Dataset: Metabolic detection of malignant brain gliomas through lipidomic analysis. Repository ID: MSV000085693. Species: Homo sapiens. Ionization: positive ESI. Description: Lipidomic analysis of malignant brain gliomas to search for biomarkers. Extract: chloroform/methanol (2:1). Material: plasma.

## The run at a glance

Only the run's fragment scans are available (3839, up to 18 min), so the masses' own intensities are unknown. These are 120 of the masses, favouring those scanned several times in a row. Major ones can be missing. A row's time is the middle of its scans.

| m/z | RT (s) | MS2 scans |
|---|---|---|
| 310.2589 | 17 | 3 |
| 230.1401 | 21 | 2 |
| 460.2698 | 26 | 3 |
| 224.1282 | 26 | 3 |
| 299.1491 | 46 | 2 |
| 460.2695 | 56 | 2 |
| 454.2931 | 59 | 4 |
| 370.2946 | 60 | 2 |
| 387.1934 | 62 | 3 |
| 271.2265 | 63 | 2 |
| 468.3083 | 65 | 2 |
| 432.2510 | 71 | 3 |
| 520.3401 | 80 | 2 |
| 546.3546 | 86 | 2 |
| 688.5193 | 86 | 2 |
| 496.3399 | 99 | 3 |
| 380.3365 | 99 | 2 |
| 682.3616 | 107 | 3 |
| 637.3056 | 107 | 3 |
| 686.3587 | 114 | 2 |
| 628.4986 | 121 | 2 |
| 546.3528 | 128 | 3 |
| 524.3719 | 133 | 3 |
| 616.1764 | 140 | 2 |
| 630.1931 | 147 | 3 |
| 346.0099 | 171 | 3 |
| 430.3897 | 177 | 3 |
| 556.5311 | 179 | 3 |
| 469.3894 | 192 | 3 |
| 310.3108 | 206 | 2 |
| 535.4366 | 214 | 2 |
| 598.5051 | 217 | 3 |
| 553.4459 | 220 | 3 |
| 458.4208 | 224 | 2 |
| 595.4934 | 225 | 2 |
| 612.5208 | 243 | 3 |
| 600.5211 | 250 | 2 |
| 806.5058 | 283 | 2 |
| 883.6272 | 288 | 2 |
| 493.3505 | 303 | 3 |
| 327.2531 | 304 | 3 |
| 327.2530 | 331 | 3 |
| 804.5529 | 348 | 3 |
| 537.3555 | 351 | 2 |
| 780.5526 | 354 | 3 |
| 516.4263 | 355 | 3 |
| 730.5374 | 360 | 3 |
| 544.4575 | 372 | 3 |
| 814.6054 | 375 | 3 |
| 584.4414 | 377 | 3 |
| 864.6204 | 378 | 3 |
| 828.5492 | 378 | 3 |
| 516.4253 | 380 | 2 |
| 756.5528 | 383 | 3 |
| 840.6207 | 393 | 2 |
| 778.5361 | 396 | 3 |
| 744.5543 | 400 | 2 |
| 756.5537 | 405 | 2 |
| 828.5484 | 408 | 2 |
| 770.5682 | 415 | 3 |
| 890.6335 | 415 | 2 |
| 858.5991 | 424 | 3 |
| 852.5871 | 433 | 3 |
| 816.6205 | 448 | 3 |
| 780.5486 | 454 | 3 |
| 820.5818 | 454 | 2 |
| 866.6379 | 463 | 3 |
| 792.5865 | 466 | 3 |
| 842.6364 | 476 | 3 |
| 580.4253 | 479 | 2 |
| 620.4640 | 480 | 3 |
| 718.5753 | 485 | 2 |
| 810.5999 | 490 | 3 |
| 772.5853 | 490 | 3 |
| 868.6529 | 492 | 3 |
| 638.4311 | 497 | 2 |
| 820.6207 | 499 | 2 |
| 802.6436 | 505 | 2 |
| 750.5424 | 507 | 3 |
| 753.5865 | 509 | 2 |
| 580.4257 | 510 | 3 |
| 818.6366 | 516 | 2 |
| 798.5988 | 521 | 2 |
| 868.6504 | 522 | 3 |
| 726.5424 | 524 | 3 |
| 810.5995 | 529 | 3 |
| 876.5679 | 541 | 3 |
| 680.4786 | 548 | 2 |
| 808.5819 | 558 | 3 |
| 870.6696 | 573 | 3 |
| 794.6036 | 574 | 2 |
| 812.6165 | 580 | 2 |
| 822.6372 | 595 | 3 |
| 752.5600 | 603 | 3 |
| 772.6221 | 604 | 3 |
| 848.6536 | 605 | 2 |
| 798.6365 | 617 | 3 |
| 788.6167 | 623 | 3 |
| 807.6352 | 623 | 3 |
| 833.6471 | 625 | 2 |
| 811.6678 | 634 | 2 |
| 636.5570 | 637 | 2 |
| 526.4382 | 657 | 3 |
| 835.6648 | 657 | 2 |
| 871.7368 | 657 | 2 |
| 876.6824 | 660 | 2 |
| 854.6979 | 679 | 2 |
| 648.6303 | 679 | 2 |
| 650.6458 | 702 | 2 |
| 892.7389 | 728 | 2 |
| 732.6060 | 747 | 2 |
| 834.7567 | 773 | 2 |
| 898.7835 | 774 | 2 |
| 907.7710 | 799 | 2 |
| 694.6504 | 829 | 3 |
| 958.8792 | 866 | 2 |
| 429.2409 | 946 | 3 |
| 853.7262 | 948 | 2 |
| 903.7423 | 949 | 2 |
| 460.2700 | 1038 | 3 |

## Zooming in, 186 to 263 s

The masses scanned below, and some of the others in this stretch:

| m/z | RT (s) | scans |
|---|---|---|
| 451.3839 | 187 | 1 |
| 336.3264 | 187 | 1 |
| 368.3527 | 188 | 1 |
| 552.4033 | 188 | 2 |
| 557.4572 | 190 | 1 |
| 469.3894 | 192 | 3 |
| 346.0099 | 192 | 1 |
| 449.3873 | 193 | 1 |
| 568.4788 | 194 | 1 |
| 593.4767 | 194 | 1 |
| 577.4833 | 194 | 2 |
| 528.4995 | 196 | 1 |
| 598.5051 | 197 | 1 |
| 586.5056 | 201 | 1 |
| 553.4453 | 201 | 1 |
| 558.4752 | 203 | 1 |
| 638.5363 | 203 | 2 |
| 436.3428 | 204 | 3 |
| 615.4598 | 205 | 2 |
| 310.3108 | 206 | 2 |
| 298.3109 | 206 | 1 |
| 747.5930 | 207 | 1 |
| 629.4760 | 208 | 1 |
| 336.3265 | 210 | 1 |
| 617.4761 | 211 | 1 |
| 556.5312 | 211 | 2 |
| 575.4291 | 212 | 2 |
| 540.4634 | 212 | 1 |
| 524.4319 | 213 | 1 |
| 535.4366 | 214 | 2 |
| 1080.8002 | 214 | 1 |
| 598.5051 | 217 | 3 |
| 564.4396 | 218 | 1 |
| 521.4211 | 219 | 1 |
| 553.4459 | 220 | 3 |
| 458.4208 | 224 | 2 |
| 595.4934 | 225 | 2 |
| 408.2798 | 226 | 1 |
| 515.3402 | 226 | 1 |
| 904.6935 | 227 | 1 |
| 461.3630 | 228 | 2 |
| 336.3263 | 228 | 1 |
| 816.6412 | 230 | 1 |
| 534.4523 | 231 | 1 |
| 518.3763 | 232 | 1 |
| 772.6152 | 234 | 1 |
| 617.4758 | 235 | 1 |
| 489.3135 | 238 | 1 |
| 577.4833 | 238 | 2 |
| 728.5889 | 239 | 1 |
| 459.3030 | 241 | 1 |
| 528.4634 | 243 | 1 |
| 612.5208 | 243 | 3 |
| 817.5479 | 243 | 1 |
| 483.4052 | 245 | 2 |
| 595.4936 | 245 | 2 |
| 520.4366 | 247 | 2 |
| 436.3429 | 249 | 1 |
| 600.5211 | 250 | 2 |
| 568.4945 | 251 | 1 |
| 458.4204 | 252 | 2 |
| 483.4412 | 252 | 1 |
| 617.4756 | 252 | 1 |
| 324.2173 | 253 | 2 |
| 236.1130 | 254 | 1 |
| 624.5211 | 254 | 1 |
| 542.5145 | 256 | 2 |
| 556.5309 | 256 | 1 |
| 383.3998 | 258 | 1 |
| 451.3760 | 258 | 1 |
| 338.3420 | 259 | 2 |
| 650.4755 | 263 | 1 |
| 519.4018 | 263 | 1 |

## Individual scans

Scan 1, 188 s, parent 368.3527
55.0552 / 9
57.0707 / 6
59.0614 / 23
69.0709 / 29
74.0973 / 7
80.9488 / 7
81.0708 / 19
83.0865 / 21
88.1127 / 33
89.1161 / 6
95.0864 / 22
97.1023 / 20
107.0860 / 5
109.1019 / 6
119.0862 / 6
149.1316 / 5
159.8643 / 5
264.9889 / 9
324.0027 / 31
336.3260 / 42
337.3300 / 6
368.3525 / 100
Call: Ion C23H46NO2+, likely [M+H]+ of C23H45NO2; structure open.
Annotated peaks:
368.3525 = C23H46NO2+ (precursor)
336.3260 = C22H42NO+ loss of CH4O
119.0862 = C9H11+
109.1019 = C8H13+
107.0860 = C8H11+
97.1023 = C7H13+
95.0864 = C7H11+
88.1127 = C5H14N+
83.0865 = C6H11+
81.0708 = C6H9+
74.0973 = C4H12N+
69.0709 = C5H9+
57.0707 = C4H9+
55.0552 = C4H7+

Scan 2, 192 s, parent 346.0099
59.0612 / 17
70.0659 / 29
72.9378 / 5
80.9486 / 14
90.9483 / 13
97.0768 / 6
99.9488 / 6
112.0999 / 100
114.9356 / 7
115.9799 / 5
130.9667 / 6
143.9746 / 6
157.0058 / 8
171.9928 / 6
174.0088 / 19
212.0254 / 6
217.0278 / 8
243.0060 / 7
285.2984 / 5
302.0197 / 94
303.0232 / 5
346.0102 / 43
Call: Likely iron adduct ion: FeC10H14N2O8+. This scan alone may not settle the call.

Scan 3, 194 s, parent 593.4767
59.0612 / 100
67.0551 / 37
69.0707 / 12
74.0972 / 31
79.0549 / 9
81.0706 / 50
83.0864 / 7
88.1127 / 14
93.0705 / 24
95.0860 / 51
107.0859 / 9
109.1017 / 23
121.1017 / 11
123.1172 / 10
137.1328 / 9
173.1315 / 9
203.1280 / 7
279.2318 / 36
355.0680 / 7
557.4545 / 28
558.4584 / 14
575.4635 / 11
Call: Ion formula probably C36H65O6+. This ion alone may not settle the call.
Annotated peaks:
279.2318 = C18H31O2+
203.1280 = C10H19O4+
137.1328 = C10H17+
123.1172 = C9H15+
121.1017 = C9H13+
109.1017 = C8H13+
107.0859 = C8H11+
95.0860 = C7H11+
93.0705 = C7H9+
83.0864 = C6H11+
81.0706 = C6H9+
79.0549 = C6H7+
69.0707 = C5H9+
67.0551 = C5H7+

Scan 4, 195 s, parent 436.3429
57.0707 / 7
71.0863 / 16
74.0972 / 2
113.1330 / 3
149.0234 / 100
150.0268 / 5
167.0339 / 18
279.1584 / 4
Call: Ion C26H46NO4+, likely [M+NH4]+ of C26H42O4; structure open. Likely class: Benzene and substituted derivatives.
Annotated peaks:
279.1584 = C16H23O4+
167.0339 = C8H7O4+
149.0234 = C8H5O3+
71.0863 = C5H11+
57.0707 = C4H9+
Candidates for C26H42O4 [M+NH4]+, with the chance of each:
Dinonyl phthalate, CCCCCCCCCOC(=O)c1ccccc1C(=O)OCCCCCCCCC, p=0.11
Octyl decyl phthalate, CCCCCCCCCCOC(=O)c1ccccc1C(=O)OCCCCCCCC, p=0.05
1-O-heptyl 2-O-undecyl benzene-1,2-dicarboxylate, CCCCCCCCCCCOC(=O)c1ccccc1C(=O)OCCCCCCC, p=0.04
bis(2-ethylheptyl) benzene-1,2-dicarboxylate, CCCCCC(CC)COC(=O)c1ccccc1C(=O)OCC(CC)CCCCC, p=0.03
none of these, p=0.77

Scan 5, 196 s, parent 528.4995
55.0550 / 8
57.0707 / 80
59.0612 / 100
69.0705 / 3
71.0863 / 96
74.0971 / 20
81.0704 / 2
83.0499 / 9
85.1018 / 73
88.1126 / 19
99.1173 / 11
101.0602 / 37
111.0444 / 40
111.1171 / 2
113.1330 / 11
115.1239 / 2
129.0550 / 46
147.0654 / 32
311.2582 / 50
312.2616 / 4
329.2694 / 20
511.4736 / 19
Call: The ion is C32H66NO4+.
Annotated peaks:
511.4736 = C32H63O4+ loss of NH3
329.2694 = C19H37O4+
147.0654 = C6H11O4+
129.0550 = C6H9O3+
113.1330 = C8H17+
111.0444 = C6H7O2+
101.0602 = C5H9O2+
99.1173 = C7H15+
85.1018 = C6H13+
83.0499 = C5H7O+
71.0863 = C5H11+
57.0707 = C4H9+
55.0550 = C4H7+

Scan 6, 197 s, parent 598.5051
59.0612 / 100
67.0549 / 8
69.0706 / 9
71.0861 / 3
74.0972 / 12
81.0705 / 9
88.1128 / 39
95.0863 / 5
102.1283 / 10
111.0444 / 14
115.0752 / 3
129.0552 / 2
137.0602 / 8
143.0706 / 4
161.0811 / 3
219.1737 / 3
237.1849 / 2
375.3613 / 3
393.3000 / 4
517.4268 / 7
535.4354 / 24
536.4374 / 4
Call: Ion formula probably C35H68NO6+. This spectrum alone may not be enough to confirm it.

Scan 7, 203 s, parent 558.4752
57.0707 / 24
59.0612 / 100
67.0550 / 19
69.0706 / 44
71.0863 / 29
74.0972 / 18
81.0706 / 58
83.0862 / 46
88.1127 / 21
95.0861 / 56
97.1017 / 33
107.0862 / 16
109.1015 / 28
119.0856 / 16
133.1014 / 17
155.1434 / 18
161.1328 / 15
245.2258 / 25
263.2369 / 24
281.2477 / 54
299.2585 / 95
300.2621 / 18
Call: Ion formula probably C32H64NO6+. This scan alone may not settle the call.
Annotated peaks:
299.2585 = C18H35O3+
281.2477 = C18H33O2+
263.2369 = C18H31O+
245.2258 = C18H29+
161.1328 = C12H17+
155.1434 = C10H19O+
133.1014 = C10H13+
119.0856 = C9H11+
109.1015 = C8H13+
107.0862 = C8H11+
97.1017 = C7H13+
95.0861 = C7H11+
83.0862 = C6H11+
81.0706 = C6H9+
71.0863 = C5H11+
69.0706 = C5H9+
67.0550 = C5H7+
57.0707 = C4H9+

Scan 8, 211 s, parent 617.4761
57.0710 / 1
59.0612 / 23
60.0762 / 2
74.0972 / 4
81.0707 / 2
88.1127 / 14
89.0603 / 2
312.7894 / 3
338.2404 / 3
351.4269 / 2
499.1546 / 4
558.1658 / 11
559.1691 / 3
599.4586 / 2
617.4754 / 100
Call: Low-mass fragments fit 89.0603 C4H9O2+, 88.1127 C5H14N+, 81.0707 C6H9+, 74.0972 C4H12N+, 59.0612 C2H7N2+, 57.0710 C4H9+. No confident formula. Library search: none.

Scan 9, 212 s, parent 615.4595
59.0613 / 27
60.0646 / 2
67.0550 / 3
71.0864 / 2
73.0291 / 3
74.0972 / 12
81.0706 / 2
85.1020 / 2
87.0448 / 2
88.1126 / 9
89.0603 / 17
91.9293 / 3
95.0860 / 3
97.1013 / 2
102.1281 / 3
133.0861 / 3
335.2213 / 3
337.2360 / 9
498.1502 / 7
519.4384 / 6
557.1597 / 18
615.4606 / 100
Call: Ion C36H64NaO6+, likely [M+Na]+ of C36H64O6; structure open.

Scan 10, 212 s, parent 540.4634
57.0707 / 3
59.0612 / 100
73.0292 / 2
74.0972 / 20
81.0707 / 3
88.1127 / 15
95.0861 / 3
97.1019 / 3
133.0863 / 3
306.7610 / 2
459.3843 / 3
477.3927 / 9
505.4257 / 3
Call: Low-mass fragments fit 88.1127 C5H14N+, 74.0972 C4H12N+, 59.0612 C2H7N2+. No confident formula. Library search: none.

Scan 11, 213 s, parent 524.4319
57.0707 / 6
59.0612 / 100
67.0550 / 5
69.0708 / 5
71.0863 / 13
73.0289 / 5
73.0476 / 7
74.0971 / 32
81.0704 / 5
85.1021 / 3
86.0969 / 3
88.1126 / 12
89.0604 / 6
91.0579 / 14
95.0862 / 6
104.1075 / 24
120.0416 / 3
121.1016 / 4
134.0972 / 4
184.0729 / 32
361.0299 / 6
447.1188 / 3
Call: Low-mass fragments fit 104.1075 C5H14NO+, 95.0862 C7H11+, 89.0604 C4H9O2+, 88.1126 C5H14N+, 74.0971 C4H12N+, 73.0289 C3H5O2+, 71.0863 C5H11+, 69.0708 C5H9+, 59.0612 C2H7N2+, 57.0707 C4H9+. Commonly read as 104.1075 (choline), though other structures fit. No confident formula. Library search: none.

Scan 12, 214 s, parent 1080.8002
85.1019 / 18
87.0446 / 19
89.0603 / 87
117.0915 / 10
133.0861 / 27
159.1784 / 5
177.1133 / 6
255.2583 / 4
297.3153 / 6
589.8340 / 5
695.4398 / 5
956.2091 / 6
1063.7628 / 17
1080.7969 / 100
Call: Ion C54H114NO19+, likely [M+NH4]+ of C54H110O19; structure open.
Annotated peaks:
1080.7969 = C54H114NO19+ (precursor)
297.3153 = C20H41O+
177.1133 = C8H17O4+
133.0861 = C6H13O3+
117.0915 = C6H13O2+
89.0603 = C4H9O2+
87.0446 = C4H7O2+
85.1019 = C6H13+
Candidates for C54H110O19 [M+NH4]+, with the chance of each:
CCCCCCCCCCCCCCCCCCOCCOCCOCCOCCOCCOCCOCCOCCOCCOCCOCCOCCOCCOCCOCCOCCOCCOCCO, p=0.48
none of these, p=0.52

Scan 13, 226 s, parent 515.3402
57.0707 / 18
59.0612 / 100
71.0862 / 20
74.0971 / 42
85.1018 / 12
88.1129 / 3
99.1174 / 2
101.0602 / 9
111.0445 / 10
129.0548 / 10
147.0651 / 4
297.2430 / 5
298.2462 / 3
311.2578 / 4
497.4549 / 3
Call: Low-mass fragments fit 85.1018 C6H13+, 74.0971 C4H12N+, 71.0862 C5H11+, 59.0612 C2H7N2+, 57.0707 C4H9+. No confident formula. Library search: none.

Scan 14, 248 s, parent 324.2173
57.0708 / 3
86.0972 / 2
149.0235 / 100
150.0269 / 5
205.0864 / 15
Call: Tentatively 2-O-(3-methylbutyl) 1-O-pentyl benzene-1,2-dicarboxylate, CCCCCOC(=O)c1ccccc1C(=O)OCCC(C)C or a related isomer (C18H26O4, [M+NH4]+).
Annotated peaks:
149.0235 = C8H5O3+

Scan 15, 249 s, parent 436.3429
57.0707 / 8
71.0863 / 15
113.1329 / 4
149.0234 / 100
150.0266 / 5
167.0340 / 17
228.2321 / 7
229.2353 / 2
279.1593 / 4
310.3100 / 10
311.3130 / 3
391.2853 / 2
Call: Ion C26H46NO4+, likely [M+NH4]+ of C26H42O4; structure open.
Annotated peaks:
310.3100 = C20H40NO+
279.1593 = C16H23O4+
228.2321 = C14H30NO+
167.0340 = C8H7O4+
149.0234 = C8H5O3+
71.0863 = C5H11+
57.0707 = C4H9+
Candidates for C26H42O4 [M+NH4]+, with the chance of each:
Dinonyl phthalate, CCCCCCCCCOC(=O)c1ccccc1C(=O)OCCCCCCCCC, p=0.11
Octyl decyl phthalate, CCCCCCCCCCOC(=O)c1ccccc1C(=O)OCCCCCCCC, p=0.05
1-O-heptyl 2-O-undecyl benzene-1,2-dicarboxylate, CCCCCCCCCCCOC(=O)c1ccccc1C(=O)OCCCCCCC, p=0.04
bis(2-ethylheptyl) benzene-1,2-dicarboxylate, CCCCCC(CC)COC(=O)c1ccccc1C(=O)OCC(CC)CCCCC, p=0.03
none of these, p=0.77

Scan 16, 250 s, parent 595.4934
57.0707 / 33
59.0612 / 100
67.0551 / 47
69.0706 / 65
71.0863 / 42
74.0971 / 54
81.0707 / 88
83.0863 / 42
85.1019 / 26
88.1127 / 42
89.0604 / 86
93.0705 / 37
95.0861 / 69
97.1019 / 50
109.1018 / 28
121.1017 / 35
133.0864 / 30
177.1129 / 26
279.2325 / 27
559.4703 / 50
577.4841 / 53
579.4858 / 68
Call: Ion formula probably C36H67O6+.
Annotated peaks:
577.4841 = C36H65O5+ loss of H2O
559.4703 = C36H63O4+ loss of 2 H2O
279.2325 = C18H31O2+
121.1017 = C9H13+
109.1018 = C8H13+
97.1019 = C7H13+
95.0861 = C7H11+
93.0705 = C7H9+
85.1019 = C6H13+
83.0863 = C6H11+
81.0707 = C6H9+
71.0863 = C5H11+
69.0706 = C5H9+
67.0551 = C5H7+
57.0707 = C4H9+

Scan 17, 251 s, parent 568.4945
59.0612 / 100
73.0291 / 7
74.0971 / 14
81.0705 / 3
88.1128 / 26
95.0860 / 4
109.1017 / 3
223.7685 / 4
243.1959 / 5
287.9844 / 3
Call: Low-mass fragments fit 88.1128 C5H14N+, 74.0971 C4H12N+, 73.0291 C3H5O2+, 59.0612 C2H7N2+. No confident formula. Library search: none.

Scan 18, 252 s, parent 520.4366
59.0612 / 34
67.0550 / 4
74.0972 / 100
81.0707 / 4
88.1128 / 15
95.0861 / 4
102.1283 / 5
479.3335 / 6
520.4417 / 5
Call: Low-mass fragments fit 88.1128 C5H14N+, 74.0972 C4H12N+, 59.0612 C2H7N2+. Candidate ion formulas, none certain: C28H54N7O2+, score 0.10. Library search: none.

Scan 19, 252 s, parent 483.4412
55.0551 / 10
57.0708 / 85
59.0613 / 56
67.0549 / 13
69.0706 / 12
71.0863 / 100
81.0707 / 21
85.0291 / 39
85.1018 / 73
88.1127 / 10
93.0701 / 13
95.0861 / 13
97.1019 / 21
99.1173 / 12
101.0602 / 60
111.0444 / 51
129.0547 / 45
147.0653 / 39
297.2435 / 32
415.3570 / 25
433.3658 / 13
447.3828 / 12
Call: Ion formula probably C30H59O4+.
Annotated peaks:
297.2435 = C18H33O3+
147.0653 = C6H11O4+
129.0547 = C6H9O3+
111.0444 = C6H7O2+
101.0602 = C5H9O2+
99.1173 = C7H15+
97.1019 = C7H13+
95.0861 = C7H11+
93.0701 = C7H9+
85.1018 = C6H13+
85.0291 = C4H5O2+
81.0707 = C6H9+
71.0863 = C5H11+
69.0706 = C5H9+
67.0549 = C5H7+
57.0708 = C4H9+
55.0551 = C4H7+
Candidates for C30H58O4 [M+H]+, with the chance of each:
bis(10-methylundecyl) hexanedioate, CC(C)CCCCCCCCCOC(=O)CCCCC(=O)OCCCCCCCCCC(C)C, p=0.11
didodecyl hexanedioate, CCCCCCCCCCCCOC(=O)CCCCC(=O)OCCCCCCCCCCCC, p=0.04
none of these, p=0.85

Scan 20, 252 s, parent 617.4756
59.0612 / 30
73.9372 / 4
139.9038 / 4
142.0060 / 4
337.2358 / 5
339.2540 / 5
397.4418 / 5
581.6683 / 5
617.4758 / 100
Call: Ion formula probably C36H66NaO6+. This ion alone may not settle the call.

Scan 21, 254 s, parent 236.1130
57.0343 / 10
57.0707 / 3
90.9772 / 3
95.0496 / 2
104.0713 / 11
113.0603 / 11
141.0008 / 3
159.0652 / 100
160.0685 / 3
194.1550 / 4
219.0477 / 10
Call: [M+NH4]+ of C9H14O6; probably triacetin, CC(=O)OCC(COC(C)=O)OC(C)=O or a near isomer.
Annotated peaks:
159.0652 = C7H11O4+ loss of C2H7NO2
113.0603 = C6H9O2+
57.0343 = C3H5O+
Candidates for C9H14O6 [M+NH4]+, with the chance of each:
triacetin, CC(=O)OCC(COC(C)=O)OC(C)=O, p=0.42
1,1-diacetyloxypropan-2-yl acetate, CC(=O)OC(C)C(OC(C)=O)OC(C)=O, p=0.04
none of these, p=0.54

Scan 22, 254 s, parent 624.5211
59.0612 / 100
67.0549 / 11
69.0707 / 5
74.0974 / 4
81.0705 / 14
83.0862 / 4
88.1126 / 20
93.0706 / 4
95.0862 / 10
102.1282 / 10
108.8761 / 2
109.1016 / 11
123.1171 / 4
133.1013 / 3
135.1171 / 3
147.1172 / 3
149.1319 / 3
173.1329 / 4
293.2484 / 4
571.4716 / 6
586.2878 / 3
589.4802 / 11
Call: Ion formula probably C37H70NO6+. This scan alone may not settle the call. Much of the strong signal is not assigned to this ion.

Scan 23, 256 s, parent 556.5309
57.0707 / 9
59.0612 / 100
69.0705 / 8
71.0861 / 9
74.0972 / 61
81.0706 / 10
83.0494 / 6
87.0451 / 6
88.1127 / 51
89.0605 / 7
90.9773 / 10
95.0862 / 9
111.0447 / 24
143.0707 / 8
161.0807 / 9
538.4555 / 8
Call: Ion formula probably C34H70NO4+. This scan alone may not settle the call.
Annotated peaks:
161.0807 = C7H13O4+
143.0707 = C7H11O3+
111.0447 = C6H7O2+
95.0862 = C7H11+
88.1127 = C5H14N+
87.0451 = C4H7O2+
83.0494 = C5H7O+
81.0706 = C6H9+
74.0972 = C4H12N+
71.0861 = C5H11+
69.0705 = C5H9+
57.0707 = C4H9+

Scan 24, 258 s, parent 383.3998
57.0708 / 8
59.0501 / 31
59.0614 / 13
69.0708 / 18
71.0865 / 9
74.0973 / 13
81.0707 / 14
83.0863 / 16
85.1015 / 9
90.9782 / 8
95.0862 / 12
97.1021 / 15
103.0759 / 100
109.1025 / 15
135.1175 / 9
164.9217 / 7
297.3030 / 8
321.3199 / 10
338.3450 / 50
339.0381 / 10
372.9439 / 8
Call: Precursor loses C2H7N to 338.3450. Low-mass fragments fit 135.1175 C10H15+, 109.1025 C8H13+, 97.1021 C7H13+, 95.0862 C7H11+, 85.1015 C6H13+, 83.0863 C6H11+, 81.0707 C6H9+, 74.0973 C4H12N+, 71.0865 C5H11+, 69.0708 C5H9+, 59.0614 C2H7N2+, 59.0501 C3H7O+, 57.0708 C4H9+. No confident formula. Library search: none.

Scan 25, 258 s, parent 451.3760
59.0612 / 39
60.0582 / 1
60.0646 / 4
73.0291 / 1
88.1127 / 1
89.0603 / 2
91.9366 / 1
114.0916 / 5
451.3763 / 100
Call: Low-mass fragments fit 89.0603 C4H9O2+, 59.0612 C2H7N2+. No confident formula. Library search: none.

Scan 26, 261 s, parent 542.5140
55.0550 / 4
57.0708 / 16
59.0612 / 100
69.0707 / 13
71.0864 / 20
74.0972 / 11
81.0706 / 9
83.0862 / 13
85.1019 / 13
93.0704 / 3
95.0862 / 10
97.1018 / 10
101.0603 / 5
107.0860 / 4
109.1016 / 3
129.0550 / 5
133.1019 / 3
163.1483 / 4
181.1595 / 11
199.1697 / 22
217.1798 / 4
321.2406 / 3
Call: Ion formula probably C33H68NO4+. This spectrum alone may not be enough to confirm it.
Annotated peaks:
199.1697 = C12H23O2+
181.1595 = C12H21O+
163.1483 = C12H19+
129.0550 = C6H9O3+
101.0603 = C5H9O2+
97.1018 = C7H13+
95.0862 = C7H11+
85.1019 = C6H13+
83.0862 = C6H11+
81.0706 = C6H9+
74.0972 = C4H12N+
71.0864 = C5H11+
69.0707 = C5H9+
57.0708 = C4H9+

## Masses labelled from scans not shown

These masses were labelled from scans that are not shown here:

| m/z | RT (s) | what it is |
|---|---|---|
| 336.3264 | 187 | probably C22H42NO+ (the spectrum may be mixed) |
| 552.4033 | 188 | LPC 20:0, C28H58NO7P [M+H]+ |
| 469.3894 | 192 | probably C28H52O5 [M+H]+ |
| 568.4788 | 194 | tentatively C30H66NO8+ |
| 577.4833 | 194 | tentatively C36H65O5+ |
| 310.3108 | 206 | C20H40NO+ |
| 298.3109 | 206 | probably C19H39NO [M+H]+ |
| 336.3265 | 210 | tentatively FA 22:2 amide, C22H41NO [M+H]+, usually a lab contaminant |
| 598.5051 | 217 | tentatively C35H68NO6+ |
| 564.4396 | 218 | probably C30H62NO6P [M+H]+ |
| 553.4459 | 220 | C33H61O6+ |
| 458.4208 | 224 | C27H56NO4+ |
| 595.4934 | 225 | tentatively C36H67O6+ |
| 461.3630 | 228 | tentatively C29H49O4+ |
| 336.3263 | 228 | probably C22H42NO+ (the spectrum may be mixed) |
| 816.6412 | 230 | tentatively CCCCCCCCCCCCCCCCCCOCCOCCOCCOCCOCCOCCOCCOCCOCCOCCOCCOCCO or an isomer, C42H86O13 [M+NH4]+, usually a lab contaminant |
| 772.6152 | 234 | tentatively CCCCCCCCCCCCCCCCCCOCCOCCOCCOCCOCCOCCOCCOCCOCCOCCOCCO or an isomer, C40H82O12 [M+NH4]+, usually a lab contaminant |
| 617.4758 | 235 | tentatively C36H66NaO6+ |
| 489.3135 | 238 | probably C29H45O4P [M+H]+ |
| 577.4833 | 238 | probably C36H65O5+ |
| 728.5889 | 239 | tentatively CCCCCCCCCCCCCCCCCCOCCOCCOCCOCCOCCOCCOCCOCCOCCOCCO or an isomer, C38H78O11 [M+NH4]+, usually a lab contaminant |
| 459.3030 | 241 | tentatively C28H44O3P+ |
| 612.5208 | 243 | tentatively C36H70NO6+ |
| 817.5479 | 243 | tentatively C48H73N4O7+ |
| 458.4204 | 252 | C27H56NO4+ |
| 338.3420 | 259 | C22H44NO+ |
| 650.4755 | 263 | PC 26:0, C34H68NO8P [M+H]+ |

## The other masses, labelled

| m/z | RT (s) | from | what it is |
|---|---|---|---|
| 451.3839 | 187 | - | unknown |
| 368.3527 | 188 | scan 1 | probably C23H45NO2 [M+H]+ |
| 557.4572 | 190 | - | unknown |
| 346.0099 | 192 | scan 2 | probably an iron adduct ion |
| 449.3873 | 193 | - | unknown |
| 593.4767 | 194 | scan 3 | tentatively C36H65O6+ |
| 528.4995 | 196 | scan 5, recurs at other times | C32H66NO4+ (perhaps background, or a peak's tail) |
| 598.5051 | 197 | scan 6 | tentatively C35H68NO6+ |
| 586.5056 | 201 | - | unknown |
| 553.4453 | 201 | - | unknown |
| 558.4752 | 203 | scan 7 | tentatively C32H64NO6+ |
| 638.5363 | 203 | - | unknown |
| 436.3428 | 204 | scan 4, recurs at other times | probably C26H42O4 [M+NH4]+ (perhaps background, or a peak's tail) |
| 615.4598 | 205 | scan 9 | probably C36H64O6 [M+Na]+ |
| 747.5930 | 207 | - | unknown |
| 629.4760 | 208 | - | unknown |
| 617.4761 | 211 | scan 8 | unknown |
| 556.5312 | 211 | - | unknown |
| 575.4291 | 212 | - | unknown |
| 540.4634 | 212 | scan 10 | unknown |
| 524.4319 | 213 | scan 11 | unknown |
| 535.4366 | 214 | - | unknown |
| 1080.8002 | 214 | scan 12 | probably C54H110O19 [M+NH4]+, in a PEG-type series, so probably a contaminant |
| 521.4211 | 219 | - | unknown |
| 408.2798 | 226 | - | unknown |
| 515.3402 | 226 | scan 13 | unknown |
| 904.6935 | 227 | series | probably an ethoxylated polymer, one of a series 44.026 Da apart in neutral mass |
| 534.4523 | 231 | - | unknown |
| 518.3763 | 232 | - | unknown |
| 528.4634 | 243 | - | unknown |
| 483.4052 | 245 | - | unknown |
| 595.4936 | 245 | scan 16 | tentatively C36H67O6+ |
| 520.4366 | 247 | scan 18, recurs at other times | unknown (perhaps background, or a peak's tail) |
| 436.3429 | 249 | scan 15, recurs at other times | probably C26H42O4 [M+NH4]+ (perhaps background, or a peak's tail) |
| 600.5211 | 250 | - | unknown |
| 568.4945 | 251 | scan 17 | unknown |
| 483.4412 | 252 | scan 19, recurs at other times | tentatively C30H59O4+ (perhaps background, or a peak's tail) |
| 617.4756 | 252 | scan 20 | tentatively C36H66NaO6+ |
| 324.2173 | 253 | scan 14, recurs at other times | tentatively 2-O-(3-methylbutyl) 1-O-pentyl benzene-1,2-dicarboxylate or an isomer, C18H26O4 [M+NH4]+, usually a lab contaminant (perhaps background, or a peak's tail) |
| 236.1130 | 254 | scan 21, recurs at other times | likely triacetin or an isomer, C9H14O6 [M+NH4]+ (perhaps background, or a peak's tail) |
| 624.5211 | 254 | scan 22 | tentatively C37H70NO6+ (the spectrum may be mixed) |
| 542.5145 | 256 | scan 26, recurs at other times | tentatively C33H68NO4+ (perhaps background, or a peak's tail) |
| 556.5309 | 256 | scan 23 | tentatively C34H70NO4+ |
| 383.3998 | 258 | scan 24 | unknown |
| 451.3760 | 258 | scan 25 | unknown |
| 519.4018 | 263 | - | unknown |